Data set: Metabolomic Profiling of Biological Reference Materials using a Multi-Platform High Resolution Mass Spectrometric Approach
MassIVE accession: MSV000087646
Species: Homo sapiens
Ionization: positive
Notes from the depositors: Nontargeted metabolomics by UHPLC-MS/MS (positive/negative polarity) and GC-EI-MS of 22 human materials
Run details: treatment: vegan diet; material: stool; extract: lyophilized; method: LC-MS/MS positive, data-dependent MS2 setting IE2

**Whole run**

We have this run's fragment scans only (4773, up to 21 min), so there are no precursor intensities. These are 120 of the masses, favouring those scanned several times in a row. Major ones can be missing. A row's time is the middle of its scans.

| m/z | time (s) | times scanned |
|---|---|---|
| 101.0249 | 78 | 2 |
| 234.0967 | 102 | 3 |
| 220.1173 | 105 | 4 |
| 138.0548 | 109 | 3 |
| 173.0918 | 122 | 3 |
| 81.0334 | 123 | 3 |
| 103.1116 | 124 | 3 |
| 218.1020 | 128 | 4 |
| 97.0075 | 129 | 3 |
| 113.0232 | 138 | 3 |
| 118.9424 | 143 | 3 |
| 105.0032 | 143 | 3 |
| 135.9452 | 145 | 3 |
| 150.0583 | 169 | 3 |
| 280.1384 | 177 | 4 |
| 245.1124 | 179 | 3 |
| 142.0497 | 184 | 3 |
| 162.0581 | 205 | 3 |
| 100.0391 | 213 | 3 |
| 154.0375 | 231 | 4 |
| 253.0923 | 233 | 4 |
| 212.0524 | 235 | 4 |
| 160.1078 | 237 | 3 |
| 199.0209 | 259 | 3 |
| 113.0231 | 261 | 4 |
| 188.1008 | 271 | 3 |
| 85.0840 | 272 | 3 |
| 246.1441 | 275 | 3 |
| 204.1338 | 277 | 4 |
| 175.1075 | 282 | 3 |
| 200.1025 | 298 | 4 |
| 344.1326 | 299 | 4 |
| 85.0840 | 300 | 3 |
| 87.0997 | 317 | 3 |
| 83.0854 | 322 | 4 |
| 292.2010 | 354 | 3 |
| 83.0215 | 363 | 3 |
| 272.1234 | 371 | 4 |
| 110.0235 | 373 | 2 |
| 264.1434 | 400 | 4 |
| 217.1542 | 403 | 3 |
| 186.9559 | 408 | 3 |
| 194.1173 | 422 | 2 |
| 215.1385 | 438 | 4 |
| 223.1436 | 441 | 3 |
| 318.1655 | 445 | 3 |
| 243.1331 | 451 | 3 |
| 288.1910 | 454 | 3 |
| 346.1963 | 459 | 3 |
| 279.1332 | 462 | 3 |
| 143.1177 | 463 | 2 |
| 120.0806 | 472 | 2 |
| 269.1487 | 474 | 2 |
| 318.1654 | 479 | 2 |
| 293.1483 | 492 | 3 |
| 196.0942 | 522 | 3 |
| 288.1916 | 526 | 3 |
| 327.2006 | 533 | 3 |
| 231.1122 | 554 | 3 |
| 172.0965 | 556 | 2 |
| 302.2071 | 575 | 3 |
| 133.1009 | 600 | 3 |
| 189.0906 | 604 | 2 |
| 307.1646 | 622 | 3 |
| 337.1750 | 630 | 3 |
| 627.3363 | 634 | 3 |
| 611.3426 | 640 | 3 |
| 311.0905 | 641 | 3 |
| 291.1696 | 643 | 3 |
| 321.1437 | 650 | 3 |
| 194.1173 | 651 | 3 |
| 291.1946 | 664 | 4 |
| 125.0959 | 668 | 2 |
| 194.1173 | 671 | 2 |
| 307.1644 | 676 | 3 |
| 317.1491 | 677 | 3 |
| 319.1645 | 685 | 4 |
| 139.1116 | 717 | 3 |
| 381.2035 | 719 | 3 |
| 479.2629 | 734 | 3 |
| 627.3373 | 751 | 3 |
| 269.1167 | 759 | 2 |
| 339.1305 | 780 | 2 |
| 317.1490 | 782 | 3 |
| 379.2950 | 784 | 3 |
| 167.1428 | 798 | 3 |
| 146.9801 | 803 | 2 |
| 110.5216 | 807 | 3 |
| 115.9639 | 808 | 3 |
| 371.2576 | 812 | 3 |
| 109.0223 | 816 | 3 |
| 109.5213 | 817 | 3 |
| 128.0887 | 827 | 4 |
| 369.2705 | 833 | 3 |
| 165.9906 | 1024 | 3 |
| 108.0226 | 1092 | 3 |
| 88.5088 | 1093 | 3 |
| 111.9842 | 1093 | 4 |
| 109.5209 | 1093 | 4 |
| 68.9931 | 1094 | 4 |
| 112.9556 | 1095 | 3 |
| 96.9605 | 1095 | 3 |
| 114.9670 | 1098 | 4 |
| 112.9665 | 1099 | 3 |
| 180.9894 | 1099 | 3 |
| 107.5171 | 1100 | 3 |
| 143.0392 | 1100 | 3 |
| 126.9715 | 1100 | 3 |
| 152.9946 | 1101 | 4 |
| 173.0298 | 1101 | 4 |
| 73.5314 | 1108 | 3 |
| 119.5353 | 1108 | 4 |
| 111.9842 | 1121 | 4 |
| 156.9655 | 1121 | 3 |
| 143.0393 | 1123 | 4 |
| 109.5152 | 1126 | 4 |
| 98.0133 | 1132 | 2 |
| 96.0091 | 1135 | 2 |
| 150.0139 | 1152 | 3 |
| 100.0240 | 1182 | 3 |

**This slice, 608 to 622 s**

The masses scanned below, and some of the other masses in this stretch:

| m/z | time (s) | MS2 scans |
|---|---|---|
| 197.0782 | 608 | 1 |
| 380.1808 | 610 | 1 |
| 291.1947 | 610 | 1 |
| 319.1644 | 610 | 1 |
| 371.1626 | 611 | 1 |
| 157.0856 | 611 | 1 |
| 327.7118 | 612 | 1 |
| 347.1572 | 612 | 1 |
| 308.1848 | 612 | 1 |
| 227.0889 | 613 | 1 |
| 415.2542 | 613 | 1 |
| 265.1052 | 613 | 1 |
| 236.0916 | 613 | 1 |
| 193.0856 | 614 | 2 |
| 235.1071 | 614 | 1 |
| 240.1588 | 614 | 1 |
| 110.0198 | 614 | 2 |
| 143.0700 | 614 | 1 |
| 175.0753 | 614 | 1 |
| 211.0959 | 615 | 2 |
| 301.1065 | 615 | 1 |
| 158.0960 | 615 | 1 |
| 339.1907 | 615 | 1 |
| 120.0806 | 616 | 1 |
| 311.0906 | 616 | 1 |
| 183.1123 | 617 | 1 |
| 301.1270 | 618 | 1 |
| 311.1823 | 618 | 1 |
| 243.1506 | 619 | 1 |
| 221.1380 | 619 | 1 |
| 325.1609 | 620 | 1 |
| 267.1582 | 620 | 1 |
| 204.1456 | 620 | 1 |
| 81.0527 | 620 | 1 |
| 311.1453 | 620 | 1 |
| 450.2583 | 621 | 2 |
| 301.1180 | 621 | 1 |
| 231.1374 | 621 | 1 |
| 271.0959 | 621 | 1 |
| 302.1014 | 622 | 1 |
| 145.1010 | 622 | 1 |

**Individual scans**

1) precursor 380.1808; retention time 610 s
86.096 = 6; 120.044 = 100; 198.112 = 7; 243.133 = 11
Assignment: C18H26N3O6+; most likely C18H25N3O6 as [M+H]+. No structure assigned.
Annotated peaks: 243.133: C11H19N2O4+ (C7H7NO2 lost) | 198.112: C10H16NO3+ (C8H10N2O3 lost) | 120.044: C7H6NO+ | 86.096: C5H12N+
Structure candidates for C18H25N3O6 [M+H]+, most likely first: CC(C)CC(NC(=O)CCC(NC(=O)c1ccc(N)cc1)C(=O)O)C(=O)O (in silico), p=11% | CCC(C)C(NC(=O)CCC(NC(=O)c1ccc(N)cc1)C(=O)O)C(=O)O (in silico), p=6% | not listed, p=83%

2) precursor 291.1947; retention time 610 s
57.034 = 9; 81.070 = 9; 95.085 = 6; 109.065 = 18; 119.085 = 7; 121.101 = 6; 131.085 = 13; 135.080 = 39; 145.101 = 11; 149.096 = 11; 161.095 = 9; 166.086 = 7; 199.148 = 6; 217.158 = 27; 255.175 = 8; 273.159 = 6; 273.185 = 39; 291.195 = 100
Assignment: Composition C18H27O3+; not identified further.
Annotated peaks: 291.195: precursor | 273.185: C18H25O2+ (H2O lost) | 217.158: C15H21O+ (C3H6O2 lost) | 199.148: C15H19+ (C3H8O3 lost) | 161.095: C11H13O+ (C7H14O2 lost) | 149.096: C10H13O+ (C8H14O2 lost) | 145.101: C11H13+ (C7H14O3 lost) | 135.080: C9H11O+ (C9H16O2 lost) | 131.085: C10H11+ (C8H16O3 lost) | 121.101: C9H13+ (C9H14O3 lost) | 119.085: C9H11+ (C9H16O3 lost) | 109.065: C7H9O+ (C11H18O2 lost) | 95.085: C7H11+ (C11H16O3 lost) | 81.070: C6H9+ | 57.034: C3H5O+

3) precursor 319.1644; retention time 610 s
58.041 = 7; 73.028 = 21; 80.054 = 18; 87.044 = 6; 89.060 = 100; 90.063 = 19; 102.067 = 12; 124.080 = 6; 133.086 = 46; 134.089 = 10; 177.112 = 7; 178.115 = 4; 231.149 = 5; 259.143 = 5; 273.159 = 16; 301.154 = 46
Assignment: C17H23N2O4+; most likely C17H22N2O4 as [M+H]+. No structure assigned.
Annotated peaks: 301.154: C17H21N2O3+ (H2O lost) | 273.159: C16H21N2O2+ (CH2O2 lost) | 259.143: C15H19N2O2+ (C2H4O2 lost) | 231.149: C14H19N2O+ (C3H4O3 lost) | 87.044: C4H7O2+ | 73.028: C3H5O2+

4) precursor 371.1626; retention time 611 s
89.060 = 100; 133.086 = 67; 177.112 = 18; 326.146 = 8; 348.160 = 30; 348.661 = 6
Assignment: Low-mass fragments fit 133.086 C6H13O3+, 89.060 C4H9O2+. Possible markers: 133.086 (polyethylene glycol unit), 89.060 (polyethylene glycol unit).

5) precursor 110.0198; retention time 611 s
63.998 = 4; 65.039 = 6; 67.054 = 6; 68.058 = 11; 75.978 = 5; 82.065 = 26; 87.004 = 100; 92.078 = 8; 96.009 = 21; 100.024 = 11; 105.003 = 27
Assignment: Likely inorganic or metal-containing ion. This scan alone may not settle the call.

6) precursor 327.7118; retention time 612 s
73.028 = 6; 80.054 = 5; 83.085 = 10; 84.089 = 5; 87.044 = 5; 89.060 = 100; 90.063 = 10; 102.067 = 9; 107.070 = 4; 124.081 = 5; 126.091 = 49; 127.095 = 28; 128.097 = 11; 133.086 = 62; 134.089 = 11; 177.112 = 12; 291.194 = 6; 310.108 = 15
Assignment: Low-mass fragments fit 126.091 C7H12NO+, 89.060 C4H9O2+, 83.085 C6H11+, 73.028 C3H5O2+. Possible markers: 89.060 (polyethylene glycol unit).

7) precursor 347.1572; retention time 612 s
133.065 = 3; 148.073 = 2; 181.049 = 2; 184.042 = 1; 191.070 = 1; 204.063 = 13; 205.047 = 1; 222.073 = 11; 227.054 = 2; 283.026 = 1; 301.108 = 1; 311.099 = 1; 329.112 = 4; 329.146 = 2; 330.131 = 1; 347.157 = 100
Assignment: C16H24N2NaO5+; most likely C16H24N2O5 as [M+Na]+. No structure assigned.
Annotated peaks: 347.157: precursor | 330.131: C16H21NNaO5+ (NH3 lost) | 329.146: C16H22N2NaO4+ (H2O lost) | 222.073: C9H13NNaO4+ (C7H11NO lost) | 205.047: C9H10NaO4+ (C7H14N2O lost) | 204.063: C9H11NNaO3+ (C7H13NO2 lost) | 191.070: C11H11O3+ (C5H13N2NaO2 lost) | 181.049: C9H9O4+ (C7H15N2NaO lost) | 148.073: C7H11NNaO+ (C9H13NO4 lost) | 133.065: C9H9O+

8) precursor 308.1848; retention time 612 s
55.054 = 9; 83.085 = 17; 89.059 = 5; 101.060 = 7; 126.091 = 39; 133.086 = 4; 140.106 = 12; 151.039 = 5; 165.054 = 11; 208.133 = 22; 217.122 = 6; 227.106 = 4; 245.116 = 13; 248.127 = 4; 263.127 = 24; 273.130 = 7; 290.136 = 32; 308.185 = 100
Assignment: Best ion formula, uncertain: C17H26NO4+.
Annotated peaks: 308.185: precursor | 263.127: C15H19O4+ (C2H7N lost) | 248.127: C14H18NO3+ (C3H8O lost) | 245.116: C15H17O3+ | 227.106: C15H15O2+ | 217.122: C14H17O2+ (C3H9NO2 lost) | 208.133: C12H18NO2+ (C5H8O2 lost) | 165.054: C9H9O3+ (C8H17NO lost) | 151.039: C8H7O3+ (C9H19NO lost) | 140.106: C8H14NO+ (C9H12O3 lost) | 126.091: C7H12NO+ (C10H14O3 lost) | 101.060: C5H9O2+ | 83.085: C6H11+ | 55.054: C4H7+

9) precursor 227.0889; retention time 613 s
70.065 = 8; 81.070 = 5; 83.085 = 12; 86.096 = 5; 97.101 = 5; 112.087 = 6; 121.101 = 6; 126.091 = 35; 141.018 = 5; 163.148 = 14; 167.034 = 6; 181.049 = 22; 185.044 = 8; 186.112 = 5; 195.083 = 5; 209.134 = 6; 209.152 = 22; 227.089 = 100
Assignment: Low-mass fragments fit 112.087 C5H10N3+, 97.101 C7H13+, 83.085 C6H11+, 81.070 C6H9+, 70.065 C4H8N+. Possible markers: 70.065 (proline immonium).

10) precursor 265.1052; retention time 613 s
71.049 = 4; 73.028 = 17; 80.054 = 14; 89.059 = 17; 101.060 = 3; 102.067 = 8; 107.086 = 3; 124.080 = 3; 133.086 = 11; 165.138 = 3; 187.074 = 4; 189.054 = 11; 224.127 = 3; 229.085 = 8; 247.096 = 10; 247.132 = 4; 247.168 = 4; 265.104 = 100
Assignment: Mass differences fit H2O to 247.096, 2 H2O to 229.085. Low-mass fragments fit 133.086 C6H13O3+, 107.086 C8H11+, 101.060 C5H9O2+, 89.059 C4H9O2+, 73.028 C3H5O2+, 71.049 C4H7O+. Possible markers: 133.086 (polyethylene glycol unit), 89.059 (polyethylene glycol unit).

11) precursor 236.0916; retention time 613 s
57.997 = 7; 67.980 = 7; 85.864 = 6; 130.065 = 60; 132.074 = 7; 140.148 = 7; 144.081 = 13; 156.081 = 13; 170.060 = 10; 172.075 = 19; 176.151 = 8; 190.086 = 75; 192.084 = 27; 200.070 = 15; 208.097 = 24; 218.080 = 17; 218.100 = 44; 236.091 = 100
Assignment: Composition C12H14NO4+; not identified further.
Annotated peaks: 236.091: precursor | 218.080: C12H12NO3+ (H2O lost) | 208.097: C11H14NO3+ (CO lost) | 200.070: C12H10NO2+ (2 H2O lost) | 190.086: C11H12NO2+ (CH2O2 lost) | 172.075: C11H10NO+ (CH2O2 + H2O lost) | 170.060: C11H8NO+ | 156.081: C11H10N+ (CH4O4 lost) | 144.081: C10H10N+ (C2H4O4 lost) | 130.065: C9H8N+ (C3H6O4 lost)

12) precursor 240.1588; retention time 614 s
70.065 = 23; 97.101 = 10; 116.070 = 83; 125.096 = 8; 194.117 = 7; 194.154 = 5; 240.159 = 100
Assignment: Level 3: related to the [M+H-H2O]+ ion of 3-hydroxylauroyl proline, CCCCCCCCCC(O)CC(=O)N1CCCC1C(=O)O, with -C4H8 (-56.0626 Da). Ion formula C13H22NO3+. Treat the relationship as a lead only.
Annotated peaks: 240.159: precursor | 194.154: C12H20NO+ (CH2O2 lost) | 125.096: C8H13O+ (C5H9NO2 lost) | 116.070: C5H10NO2+ (C8H12O lost) | 97.101: C7H13+ (C6H9NO3 lost) | 70.065: C4H8N+ (C9H14O3 lost)

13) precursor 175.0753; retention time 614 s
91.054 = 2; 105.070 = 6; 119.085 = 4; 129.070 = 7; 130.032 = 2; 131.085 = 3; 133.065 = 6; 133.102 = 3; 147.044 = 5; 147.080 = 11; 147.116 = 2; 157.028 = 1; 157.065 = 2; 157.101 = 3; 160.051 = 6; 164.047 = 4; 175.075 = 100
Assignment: Composition C11H11O2+; not identified further.
Annotated peaks: 175.075: precursor | 160.051: C10H8O2+• | 157.065: C11H9O+ (H2O lost) | 147.080: C10H11O+ (CO lost) | 147.044: C9H7O2+ (C2H4 lost) | 133.065: C9H9O+ (C2H2O lost) | 131.085: C10H11+ (CO2 lost) | 129.070: C10H9+ (CH2O2 lost) | 119.085: C9H11+ (C2O2 lost) | 105.070: C8H9+ (C3H2O2 lost) | 91.054: C7H7+ (C4H4O2 lost)

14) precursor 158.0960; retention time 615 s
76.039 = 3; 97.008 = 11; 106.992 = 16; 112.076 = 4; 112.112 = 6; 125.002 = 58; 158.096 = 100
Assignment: Best ion formula, uncertain: C11H12N+. Possibly formed in the source.

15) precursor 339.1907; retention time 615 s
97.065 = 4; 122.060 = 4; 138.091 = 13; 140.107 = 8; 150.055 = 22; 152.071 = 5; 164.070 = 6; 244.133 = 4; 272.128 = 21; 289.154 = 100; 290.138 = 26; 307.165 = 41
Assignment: Best ion formula, uncertain: C17H27N2O5+.
Annotated peaks: 307.165: C16H23N2O4+ (CH4O lost) | 290.138: C16H20NO4+ | 289.154: C16H21N2O3+ | 272.128: C16H18NO3+ | 244.133: C15H18NO2+ | 164.070: C9H10NO2+ (C8H17NO3 lost) | 152.071: C8H10NO2+ (C9H17NO3 lost) | 150.055: C8H8NO2+ (C9H19NO3 lost) | 140.107: C8H14NO+ (C9H13NO4 lost) | 138.091: C8H12NO+ | 122.060: C7H8NO+ | 97.065: C6H9O+

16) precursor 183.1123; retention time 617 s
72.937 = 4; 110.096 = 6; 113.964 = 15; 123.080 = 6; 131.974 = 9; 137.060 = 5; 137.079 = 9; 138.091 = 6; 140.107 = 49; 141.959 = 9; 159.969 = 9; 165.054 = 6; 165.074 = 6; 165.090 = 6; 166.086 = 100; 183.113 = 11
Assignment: C9H15N2O2+; most likely C9H14N2O2 as [M+H]+. No structure assigned.
Annotated peaks: 183.113: precursor | 166.086: C9H12NO2+ (NH3 lost) | 140.107: C8H14NO+ (HNCO lost) | 138.091: C8H12NO+ (CH3NO lost) | 137.060: C8H9O2+ (CH6N2 lost) | 123.080: C8H11O+ (CH4N2O lost) | 110.096: C7H12N+ (C2H3NO2 lost)

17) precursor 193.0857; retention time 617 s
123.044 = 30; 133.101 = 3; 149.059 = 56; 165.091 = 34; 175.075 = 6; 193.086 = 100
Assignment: Composition C11H13O3+; not identified further.
Annotated peaks: 193.086: precursor | 175.075: C11H11O2+ (H2O lost) | 165.091: C10H13O2+ (CO lost) | 149.059: C9H9O2+ (C2H4O lost) | 123.044: C7H7O2+ (C4H6O lost)

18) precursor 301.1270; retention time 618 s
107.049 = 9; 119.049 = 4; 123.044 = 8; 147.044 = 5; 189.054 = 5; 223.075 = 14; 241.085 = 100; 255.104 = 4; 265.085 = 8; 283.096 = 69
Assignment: Low-mass fragments fit 123.044 C7H7O2+, 107.049 C7H7O+.

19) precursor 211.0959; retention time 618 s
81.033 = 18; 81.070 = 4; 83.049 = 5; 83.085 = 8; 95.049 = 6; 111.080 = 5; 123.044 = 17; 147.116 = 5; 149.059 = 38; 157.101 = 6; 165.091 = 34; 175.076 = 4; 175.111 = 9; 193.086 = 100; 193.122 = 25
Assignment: C11H15O4+; most likely C11H14O4 as [M+H]+. No structure assigned.
Annotated peaks: 193.086: C11H13O3+ (H2O lost) | 175.076: C11H11O2+ (2 H2O lost) | 165.091: C10H13O2+ (CH2O2 lost) | 149.059: C9H9O2+ (C2H6O2 lost) | 123.044: C7H7O2+ (C4H8O2 lost) | 111.080: C7H11O+ (C4H4O3 lost) | 95.049: C6H7O+ (C5H8O3 lost) | 83.085: C6H11+ (C5H4O4 lost) | 83.049: C5H7O+ (C6H8O3 lost) | 81.070: C6H9+ (C5H6O4 lost) | 81.033: C5H5O+ (C6H10O3 lost)
Structure candidates for C11H14O4 [M+H]+, most likely first: O=C(O)CCCCc1cc(O)cc(O)c1, p=27% | 5-34DiHydroxyPhenylValeric acid, O=C(O)CCCCc1ccc(O)c(O)c1, p=13% | not listed, p=60%

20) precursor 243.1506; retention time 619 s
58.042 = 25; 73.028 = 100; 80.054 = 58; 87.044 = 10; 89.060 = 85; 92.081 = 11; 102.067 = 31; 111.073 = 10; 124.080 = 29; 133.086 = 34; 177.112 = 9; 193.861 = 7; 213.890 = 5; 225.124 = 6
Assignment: No confident match or formula.

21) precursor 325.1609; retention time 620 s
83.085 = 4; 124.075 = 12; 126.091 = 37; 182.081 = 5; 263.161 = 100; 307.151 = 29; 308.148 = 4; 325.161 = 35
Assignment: C15H26NaO6+; most likely C15H26O6 as [M+Na]+. No structure assigned. This scan alone may not settle the call.
Annotated peaks: 325.161: precursor | 307.151: C15H24NaO5+ (H2O lost) | 263.161: C14H24NaO3+ (CH2O3 lost) | 83.085: C6H11+

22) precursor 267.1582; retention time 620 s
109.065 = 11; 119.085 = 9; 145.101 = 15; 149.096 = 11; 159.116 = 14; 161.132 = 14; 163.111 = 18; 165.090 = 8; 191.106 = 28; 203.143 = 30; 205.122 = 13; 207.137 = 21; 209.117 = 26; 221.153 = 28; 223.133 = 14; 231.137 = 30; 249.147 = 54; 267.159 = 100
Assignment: Composition C15H23O4+; not identified further.
Annotated peaks: 267.159: precursor | 249.147: C15H21O3+ (H2O lost) | 231.137: C15H19O2+ (2 H2O lost) | 223.133: C13H19O3+ (C2H4O lost) | 221.153: C14H21O2+ (CH2O2 lost) | 209.117: C12H17O3+ (C3H6O lost) | 207.137: C13H19O2+ (C2H4O2 lost) | 205.122: C13H17O2+ (C2H6O2 lost) | 203.143: C14H19O+ (CH2O2 + H2O lost) | 191.106: C12H15O2+ (C3H8O2 lost) | 165.090: C10H13O2+ (C5H10O2 lost) | 163.111: C11H15O+ (C4H8O3 lost) | 161.132: C12H17+ (C3H6O4 lost) | 159.116: C12H15+ (C3H8O4 lost) | 149.096: C10H13O+ (C5H10O3 lost) | 145.101: C11H13+ (C4H10O4 lost) | 119.085: C9H11+ (C6H12O4 lost) | 109.065: C7H9O+ (C8H14O3 lost)

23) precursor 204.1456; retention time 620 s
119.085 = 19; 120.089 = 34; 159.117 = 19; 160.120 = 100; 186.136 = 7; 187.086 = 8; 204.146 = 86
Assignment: Composition C14H19O+; not identified further. The selected precursor is its M+1 isotope peak.

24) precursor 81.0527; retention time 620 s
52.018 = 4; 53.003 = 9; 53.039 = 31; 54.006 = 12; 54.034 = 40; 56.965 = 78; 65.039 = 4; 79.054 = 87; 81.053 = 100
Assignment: Not annotated.

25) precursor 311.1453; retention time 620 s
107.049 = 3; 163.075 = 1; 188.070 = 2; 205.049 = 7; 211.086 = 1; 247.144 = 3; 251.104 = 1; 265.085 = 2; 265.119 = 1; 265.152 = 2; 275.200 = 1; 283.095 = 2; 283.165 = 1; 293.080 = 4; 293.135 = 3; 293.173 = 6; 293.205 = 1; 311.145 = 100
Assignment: Mass differences fit H2O to 293.135. Low-mass fragments fit 107.049 C7H7O+.

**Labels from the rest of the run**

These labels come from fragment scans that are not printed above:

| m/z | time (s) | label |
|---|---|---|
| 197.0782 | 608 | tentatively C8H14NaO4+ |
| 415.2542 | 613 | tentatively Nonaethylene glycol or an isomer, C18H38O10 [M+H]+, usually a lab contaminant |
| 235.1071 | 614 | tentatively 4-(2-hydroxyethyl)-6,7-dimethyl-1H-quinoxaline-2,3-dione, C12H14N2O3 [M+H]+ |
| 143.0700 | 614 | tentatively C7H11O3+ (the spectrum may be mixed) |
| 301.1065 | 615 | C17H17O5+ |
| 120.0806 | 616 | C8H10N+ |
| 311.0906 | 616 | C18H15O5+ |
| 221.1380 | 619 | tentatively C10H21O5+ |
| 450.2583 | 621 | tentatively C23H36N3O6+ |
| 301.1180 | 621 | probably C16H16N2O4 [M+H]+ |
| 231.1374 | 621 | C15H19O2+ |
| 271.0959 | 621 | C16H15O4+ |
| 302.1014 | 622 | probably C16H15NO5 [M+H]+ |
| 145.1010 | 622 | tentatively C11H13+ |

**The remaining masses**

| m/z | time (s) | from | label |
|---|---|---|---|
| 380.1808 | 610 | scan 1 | probably C18H25N3O6 [M+H]+ |
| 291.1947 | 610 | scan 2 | C18H27O3+ |
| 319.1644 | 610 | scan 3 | probably C17H22N2O4 [M+H]+ |
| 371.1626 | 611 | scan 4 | unassigned |
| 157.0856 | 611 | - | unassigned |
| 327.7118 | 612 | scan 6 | unassigned |
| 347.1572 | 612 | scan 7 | probably C16H24N2O5 [M+Na]+ |
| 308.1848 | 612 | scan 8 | tentatively C17H26NO4+ |
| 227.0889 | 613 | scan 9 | unassigned |
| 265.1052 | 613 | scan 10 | unassigned |
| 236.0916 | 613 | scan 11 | C12H14NO4+ |
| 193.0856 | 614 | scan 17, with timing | probably [M+H-H2O]+ of the molecule that gives 211.0959 (C11H14O4) |
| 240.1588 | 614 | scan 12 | C13H22NO3+ |
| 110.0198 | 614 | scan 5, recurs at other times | probably an inorganic or metal-containing ion (perhaps background, or a peak's tail) |
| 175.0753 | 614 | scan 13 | C11H11O2+ |
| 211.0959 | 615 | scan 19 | probably C11H14O4 [M+H]+ |
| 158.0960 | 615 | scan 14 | tentatively C11H12N+ |
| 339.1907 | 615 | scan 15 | tentatively C17H27N2O5+ |
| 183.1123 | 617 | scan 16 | probably C9H14N2O2 [M+H]+ |
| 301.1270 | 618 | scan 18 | unassigned |
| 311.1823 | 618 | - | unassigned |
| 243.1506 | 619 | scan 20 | unassigned |
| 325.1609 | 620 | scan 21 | probably C15H26O6 [M+Na]+ |
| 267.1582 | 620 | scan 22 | C15H23O4+ |
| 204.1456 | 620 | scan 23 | perhaps an isotope peak of C14H19O+ |
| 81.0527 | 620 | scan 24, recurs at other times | unassigned (perhaps background, or a peak's tail) |
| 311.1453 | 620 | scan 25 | unassigned |

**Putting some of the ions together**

- At 615 s, 2 masses probably come from one molecule, C11H14O4: 211.0959 [M+H]+ and 193.0856 [M+H-H2O]+.